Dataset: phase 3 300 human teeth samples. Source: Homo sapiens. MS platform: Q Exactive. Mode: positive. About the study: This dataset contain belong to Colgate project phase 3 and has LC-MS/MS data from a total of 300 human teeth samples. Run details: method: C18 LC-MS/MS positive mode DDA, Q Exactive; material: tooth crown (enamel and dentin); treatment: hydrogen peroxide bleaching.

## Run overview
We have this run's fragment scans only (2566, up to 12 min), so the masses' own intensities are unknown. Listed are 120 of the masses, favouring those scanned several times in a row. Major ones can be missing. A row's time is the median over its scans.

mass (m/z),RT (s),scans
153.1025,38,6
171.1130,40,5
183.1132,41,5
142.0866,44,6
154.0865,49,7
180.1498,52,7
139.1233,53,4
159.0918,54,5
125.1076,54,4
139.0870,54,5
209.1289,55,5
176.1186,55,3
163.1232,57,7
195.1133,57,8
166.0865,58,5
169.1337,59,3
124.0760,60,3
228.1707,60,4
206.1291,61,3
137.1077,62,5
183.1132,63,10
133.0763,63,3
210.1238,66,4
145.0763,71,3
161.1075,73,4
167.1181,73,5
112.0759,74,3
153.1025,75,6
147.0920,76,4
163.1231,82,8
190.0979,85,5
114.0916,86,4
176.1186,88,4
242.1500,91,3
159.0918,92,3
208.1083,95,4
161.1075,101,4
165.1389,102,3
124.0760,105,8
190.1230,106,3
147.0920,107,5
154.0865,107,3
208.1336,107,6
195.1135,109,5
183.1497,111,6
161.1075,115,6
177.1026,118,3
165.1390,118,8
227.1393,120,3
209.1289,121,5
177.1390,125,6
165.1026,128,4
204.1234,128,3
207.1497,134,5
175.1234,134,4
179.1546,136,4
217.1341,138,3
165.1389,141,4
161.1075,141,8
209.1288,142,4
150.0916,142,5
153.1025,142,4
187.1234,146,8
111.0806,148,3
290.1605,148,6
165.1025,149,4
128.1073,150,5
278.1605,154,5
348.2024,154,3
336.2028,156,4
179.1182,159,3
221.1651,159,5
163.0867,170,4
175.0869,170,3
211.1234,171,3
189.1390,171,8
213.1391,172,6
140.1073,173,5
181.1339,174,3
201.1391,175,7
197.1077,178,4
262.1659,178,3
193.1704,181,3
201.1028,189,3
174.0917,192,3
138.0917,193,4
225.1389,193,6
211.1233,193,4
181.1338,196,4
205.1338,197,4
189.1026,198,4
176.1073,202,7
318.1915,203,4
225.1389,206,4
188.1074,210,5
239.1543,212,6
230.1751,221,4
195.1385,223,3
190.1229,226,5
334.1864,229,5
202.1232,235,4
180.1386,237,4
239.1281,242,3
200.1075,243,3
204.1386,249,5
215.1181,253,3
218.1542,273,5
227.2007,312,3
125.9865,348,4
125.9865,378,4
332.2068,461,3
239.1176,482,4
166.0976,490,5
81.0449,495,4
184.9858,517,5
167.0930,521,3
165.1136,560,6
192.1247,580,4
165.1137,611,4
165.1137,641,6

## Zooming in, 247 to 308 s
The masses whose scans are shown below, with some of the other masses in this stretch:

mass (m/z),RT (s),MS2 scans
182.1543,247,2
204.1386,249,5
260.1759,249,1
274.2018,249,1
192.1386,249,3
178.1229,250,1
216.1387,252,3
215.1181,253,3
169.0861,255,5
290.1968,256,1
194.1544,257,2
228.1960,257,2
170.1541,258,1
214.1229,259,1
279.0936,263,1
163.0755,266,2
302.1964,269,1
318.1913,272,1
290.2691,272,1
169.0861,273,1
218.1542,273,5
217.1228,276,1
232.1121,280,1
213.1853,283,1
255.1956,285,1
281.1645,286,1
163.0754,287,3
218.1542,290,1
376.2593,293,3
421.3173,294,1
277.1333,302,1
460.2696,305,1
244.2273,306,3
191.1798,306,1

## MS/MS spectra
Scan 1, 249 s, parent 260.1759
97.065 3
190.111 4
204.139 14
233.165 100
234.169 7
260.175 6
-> Tentative composition C15H22N3O+. Another ion of the same compound would help confirm this.
Peaks: 260.175 C15H22N3O+ precursor; 233.165 C14H21N2O+ (loss of HCN); 204.139 C13H18NO+ (loss of C2H4N2)

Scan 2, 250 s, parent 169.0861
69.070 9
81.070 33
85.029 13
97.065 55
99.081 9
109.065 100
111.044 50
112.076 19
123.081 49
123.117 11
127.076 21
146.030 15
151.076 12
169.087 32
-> Composition C9H13O3+; not identified further.
Peaks: 169.087 C9H13O3+ precursor; 151.076 C9H11O2+ (loss of H2O); 127.076 C7H11O2+ (loss of C2H2O); 123.081 C8H11O+ (loss of CH2O2); 111.044 C6H7O2+ (loss of C3H6O); 109.065 C7H9O+ (loss of C2H4O2); 99.081 C6H11O+ (loss of C3H2O2); 97.065 C6H9O+ (loss of C3H4O2); 85.029 C4H5O2+ (loss of C5H8O); 81.070 C6H9+ (loss of C3H4O3); 69.070 C5H9+

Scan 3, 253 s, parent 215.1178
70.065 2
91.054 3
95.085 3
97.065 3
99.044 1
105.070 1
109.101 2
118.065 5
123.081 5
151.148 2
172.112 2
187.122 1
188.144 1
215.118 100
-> C13H15N2O+; most likely C13H14N2O as [M+H]+. No structure assigned.
Peaks: 215.118 C13H15N2O+ precursor; 172.112 C12H14N+ (loss of HNCO); 123.081 C8H11O+ (loss of C5H4N2); 118.065 C8H8N+ (loss of C5H7NO); 105.070 C8H9+; 97.065 C6H9O+; 95.085 C7H11+; 91.054 C7H7+; 70.065 C4H8N+
Chance of each structure for C13H14N2O [M+H]+: 4-benzylidene-2-propan-2-yl-1H-imidazol-5-one, CC(C)C1=NC(=Cc2ccccc2)C(=O)N1, p=0.17; 4-benzylidene-2-propyl-1H-imidazol-5-one, CCCC1=NC(=Cc2ccccc2)C(=O)N1, p=0.06; something else, p=0.77

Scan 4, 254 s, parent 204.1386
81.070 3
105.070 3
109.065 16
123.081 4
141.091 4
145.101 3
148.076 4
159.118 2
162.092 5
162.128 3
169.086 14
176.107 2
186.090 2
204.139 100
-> Composition C13H18NO+; not identified further.
Peaks: 204.139 C13H18NO+ precursor; 176.107 C11H14NO+ (loss of C2H4); 162.128 C11H16N+ (loss of C2H2O); 162.092 C10H12NO+ (loss of C3H6); 159.118 C12H15+ (loss of CH3NO); 148.076 C9H10NO+ (loss of C4H8); 145.101 C11H13+ (loss of C2H5NO); 123.081 C8H11O+ (loss of C5H7N); 109.065 C7H9O+ (loss of C6H9N); 105.070 C8H9+ (loss of C5H9NO); 81.070 C6H9+

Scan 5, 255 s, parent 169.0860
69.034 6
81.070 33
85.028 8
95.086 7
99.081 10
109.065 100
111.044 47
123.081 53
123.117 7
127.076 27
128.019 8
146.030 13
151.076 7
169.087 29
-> Composition C9H13O3+; not identified further.
Peaks: 169.087 C9H13O3+ precursor; 151.076 C9H11O2+ (loss of H2O); 127.076 C7H11O2+ (loss of C2H2O); 123.081 C8H11O+ (loss of CH2O2); 111.044 C6H7O2+ (loss of C3H6O); 109.065 C7H9O+ (loss of C2H4O2); 99.081 C6H11O+ (loss of C3H2O2); 95.086 C7H11+ (loss of C2H2O3); 85.028 C4H5O2+ (loss of C5H8O); 81.070 C6H9+ (loss of C3H4O3); 69.034 C4H5O+

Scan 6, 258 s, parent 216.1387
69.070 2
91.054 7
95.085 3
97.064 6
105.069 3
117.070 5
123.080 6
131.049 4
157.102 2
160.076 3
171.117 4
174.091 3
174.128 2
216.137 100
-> Composition C14H18NO+; not identified further.
Peaks: 216.137 C14H18NO+ precursor; 174.128 C12H16N+ (loss of C2H2O); 174.091 C11H12NO+ (loss of C3H6); 171.117 C13H15+ (loss of CH3NO); 160.076 C10H10NO+ (loss of C4H8); 157.102 C12H13+ (loss of C2H5NO); 131.049 C9H7O+ (loss of C5H11N); 123.080 C8H11O+ (loss of C6H7N); 117.070 C9H9+ (loss of C5H9NO); 105.069 C8H9+; 97.064 C6H9O+; 95.085 C7H11+; 91.054 C7H7+; 69.070 C5H9+

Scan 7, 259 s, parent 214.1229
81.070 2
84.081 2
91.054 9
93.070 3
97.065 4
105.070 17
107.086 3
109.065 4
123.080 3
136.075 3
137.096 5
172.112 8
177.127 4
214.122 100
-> Composition C14H16NO+; not identified further.
Peaks: 214.122 C14H16NO+ precursor; 172.112 C12H14N+ (loss of C2H2O); 137.096 C9H13O+ (loss of C5H3N); 136.075 C8H10NO+ (loss of C6H6); 123.080 C8H11O+ (loss of C6H5N); 109.065 C7H9O+; 107.086 C8H11+; 105.070 C8H9+; 97.065 C6H9O+; 93.070 C7H9+; 91.054 C7H7+; 84.081 C5H10N+; 81.070 C6H9+

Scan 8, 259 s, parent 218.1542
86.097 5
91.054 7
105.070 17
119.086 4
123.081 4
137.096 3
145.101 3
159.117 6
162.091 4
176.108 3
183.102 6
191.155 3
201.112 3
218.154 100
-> Composition C14H20NO+; not identified further.
Peaks: 218.154 C14H20NO+ precursor; 176.108 C11H14NO+ (loss of C3H6); 162.091 C10H12NO+ (loss of C4H8); 159.117 C12H15+ (loss of C2H5NO); 145.101 C11H13+ (loss of C3H7NO); 137.096 C9H13O+ (loss of C5H7N); 123.081 C8H11O+ (loss of C6H9N); 119.086 C9H11+ (loss of C5H9NO); 105.070 C8H9+; 91.054 C7H7+; 86.097 C5H12N+

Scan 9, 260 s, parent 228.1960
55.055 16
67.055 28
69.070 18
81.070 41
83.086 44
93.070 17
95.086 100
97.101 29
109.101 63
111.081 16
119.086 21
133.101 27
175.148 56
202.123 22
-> Composition C13H26NO2+; not identified further.
Peaks: 175.148 C13H19+ (loss of 2 H2O + NH3); 133.101 C10H13+; 119.086 C9H11+; 111.081 C7H11O+; 109.101 C8H13+; 97.101 C7H13+; 95.086 C7H11+; 93.070 C7H9+; 83.086 C6H11+; 81.070 C6H9+; 69.070 C5H9+; 67.055 C5H7+; 55.055 C4H7+

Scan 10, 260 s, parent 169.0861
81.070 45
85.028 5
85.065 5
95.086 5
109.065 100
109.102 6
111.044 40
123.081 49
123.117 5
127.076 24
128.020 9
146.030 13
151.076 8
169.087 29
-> Composition C9H13O3+; not identified further.
Peaks: 169.087 C9H13O3+ precursor; 151.076 C9H11O2+ (loss of H2O); 127.076 C7H11O2+ (loss of C2H2O); 123.081 C8H11O+ (loss of CH2O2); 111.044 C6H7O2+ (loss of C3H6O); 109.065 C7H9O+ (loss of C2H4O2); 95.086 C7H11+ (loss of C2H2O3); 85.065 C5H9O+ (loss of C4H4O2); 85.028 C4H5O2+ (loss of C5H8O); 81.070 C6H9+ (loss of C3H4O3)

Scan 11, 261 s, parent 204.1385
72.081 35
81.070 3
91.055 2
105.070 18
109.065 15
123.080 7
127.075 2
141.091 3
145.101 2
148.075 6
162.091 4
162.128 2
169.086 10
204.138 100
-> Composition C13H18NO+; not identified further.
Peaks: 204.138 C13H18NO+ precursor; 162.128 C11H16N+ (loss of C2H2O); 162.091 C10H12NO+ (loss of C3H6); 148.075 C9H10NO+ (loss of C4H8); 145.101 C11H13+ (loss of C2H5NO); 123.080 C8H11O+ (loss of C5H7N); 109.065 C7H9O+ (loss of C6H9N); 105.070 C8H9+ (loss of C5H9NO); 91.055 C7H7+; 81.070 C6H9+; 72.081 C4H10N+

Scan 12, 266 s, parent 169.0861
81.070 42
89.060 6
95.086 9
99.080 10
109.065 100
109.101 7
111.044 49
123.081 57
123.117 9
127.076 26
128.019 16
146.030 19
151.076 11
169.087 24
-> C9H13O3+; most likely C9H12O3 as [M+H]+. No structure assigned.
Peaks: 169.087 C9H13O3+ precursor; 151.076 C9H11O2+ (loss of H2O); 127.076 C7H11O2+ (loss of C2H2O); 123.081 C8H11O+ (loss of CH2O2); 111.044 C6H7O2+ (loss of C3H6O); 109.065 C7H9O+ (loss of C2H4O2); 99.080 C6H11O+ (loss of C3H2O2); 95.086 C7H11+ (loss of C2H2O3); 89.060 C4H9O2+ (loss of C5H4O); 81.070 C6H9+ (loss of C3H4O3)
Chance of each structure for C9H12O3 [M+H]+: 3,5-dimethyl-5-(2-oxopropyl)furan-2-one, CC(=O)CC1(C)C=C(C)C(=O)O1, p=0.08; 3-methyl-2-(3-oxobutyl)-2H-furan-5-one, CC(=O)CCC1OC(=O)C=C1C, p=0.08; CC(=O)CC1(C)OC(C)=CC1=O (in silico), p=0.04; something else, p=0.80

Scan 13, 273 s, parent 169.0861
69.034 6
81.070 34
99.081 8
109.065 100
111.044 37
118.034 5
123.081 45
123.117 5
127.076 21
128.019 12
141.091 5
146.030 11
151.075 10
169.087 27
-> Composition C9H13O3+; not identified further.
Peaks: 169.087 C9H13O3+ precursor; 151.075 C9H11O2+ (loss of H2O); 141.091 C8H13O2+ (loss of CO); 127.076 C7H11O2+ (loss of C2H2O); 123.081 C8H11O+ (loss of CH2O2); 111.044 C6H7O2+ (loss of C3H6O); 109.065 C7H9O+ (loss of C2H4O2); 99.081 C6H11O+ (loss of C3H2O2); 81.070 C6H9+ (loss of C3H4O3); 69.034 C4H5O+

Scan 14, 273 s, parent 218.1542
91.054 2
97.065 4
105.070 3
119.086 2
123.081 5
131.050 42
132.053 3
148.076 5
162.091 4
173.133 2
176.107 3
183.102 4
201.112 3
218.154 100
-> C14H20NO+; most likely C14H19NO as [M+H]+. No structure assigned. Class: Cinnamic acids and derivatives.
Peaks: 218.154 C14H20NO+ precursor; 176.107 C11H14NO+ (loss of C3H6); 173.133 C13H17+ (loss of CH3NO); 162.091 C10H12NO+ (loss of C4H8); 148.076 C9H10NO+ (loss of C5H10); 131.050 C9H7O+ (loss of C5H13N); 123.081 C8H11O+ (loss of C6H9N); 119.086 C9H11+ (loss of C5H9NO); 105.070 C8H9+; 97.065 C6H9O+; 91.054 C7H7+
Chance of each structure for C14H19NO [M+H]+: N-(2-methylbutyl)-3-phenylprop-2-enamide, CCC(C)CNC(=O)C=Cc1ccccc1, p=0.17; N-pentyl-3-phenylprop-2-enamide, CCCCCNC(=O)C=Cc1ccccc1, p=0.12; N-(3-methylbutyl)-3-phenylprop-2-enamide, CC(C)CCNC(=O)C=Cc1ccccc1, p=0.06; something else, p=0.65

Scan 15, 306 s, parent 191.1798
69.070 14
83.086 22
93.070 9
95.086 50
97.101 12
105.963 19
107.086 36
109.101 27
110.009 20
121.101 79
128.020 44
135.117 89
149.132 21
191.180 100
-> Composition C14H23+; not identified further.
Peaks: 191.180 C14H23+ precursor; 149.132 C11H17+ (loss of C3H6); 135.117 C10H15+ (loss of C4H8); 121.101 C9H13+ (loss of C5H10); 109.101 C8H13+ (loss of C6H10); 107.086 C8H11+ (loss of C6H12); 97.101 C7H13+ (loss of C7H10); 95.086 C7H11+ (loss of C7H12); 93.070 C7H9+ (loss of C7H14); 83.086 C6H11+; 69.070 C5H9+

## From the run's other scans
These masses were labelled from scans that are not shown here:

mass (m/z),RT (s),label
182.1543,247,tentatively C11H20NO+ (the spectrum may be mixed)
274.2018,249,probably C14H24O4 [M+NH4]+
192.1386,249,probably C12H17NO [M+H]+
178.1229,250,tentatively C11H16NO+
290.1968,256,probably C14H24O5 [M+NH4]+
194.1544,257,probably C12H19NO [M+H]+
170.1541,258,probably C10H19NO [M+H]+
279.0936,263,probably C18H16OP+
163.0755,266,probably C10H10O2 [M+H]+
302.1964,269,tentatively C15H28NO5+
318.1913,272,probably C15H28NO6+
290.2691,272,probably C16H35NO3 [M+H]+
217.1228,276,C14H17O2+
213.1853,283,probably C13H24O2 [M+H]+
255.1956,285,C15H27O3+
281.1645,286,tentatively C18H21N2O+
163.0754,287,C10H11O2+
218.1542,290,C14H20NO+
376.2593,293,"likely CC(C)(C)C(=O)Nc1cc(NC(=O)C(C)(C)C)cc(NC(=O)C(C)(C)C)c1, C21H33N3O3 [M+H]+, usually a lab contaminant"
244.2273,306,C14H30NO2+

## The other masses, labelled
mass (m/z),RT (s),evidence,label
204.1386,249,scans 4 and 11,C13H18NO+
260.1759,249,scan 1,tentatively C15H22N3O+
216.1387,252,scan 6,C14H18NO+
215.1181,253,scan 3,probably C13H14N2O [M+H]+
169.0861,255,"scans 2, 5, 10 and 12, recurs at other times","probably C9H12O3 [M+H]+ (perhaps background, or a peak's tail)"
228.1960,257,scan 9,C13H26NO2+
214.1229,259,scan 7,C14H16NO+
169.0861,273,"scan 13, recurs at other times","C9H13O3+ (perhaps background, or a peak's tail)"
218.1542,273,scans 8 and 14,probably C14H19NO [M+H]+
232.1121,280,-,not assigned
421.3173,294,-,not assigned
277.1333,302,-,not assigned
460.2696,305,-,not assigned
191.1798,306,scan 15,C14H23+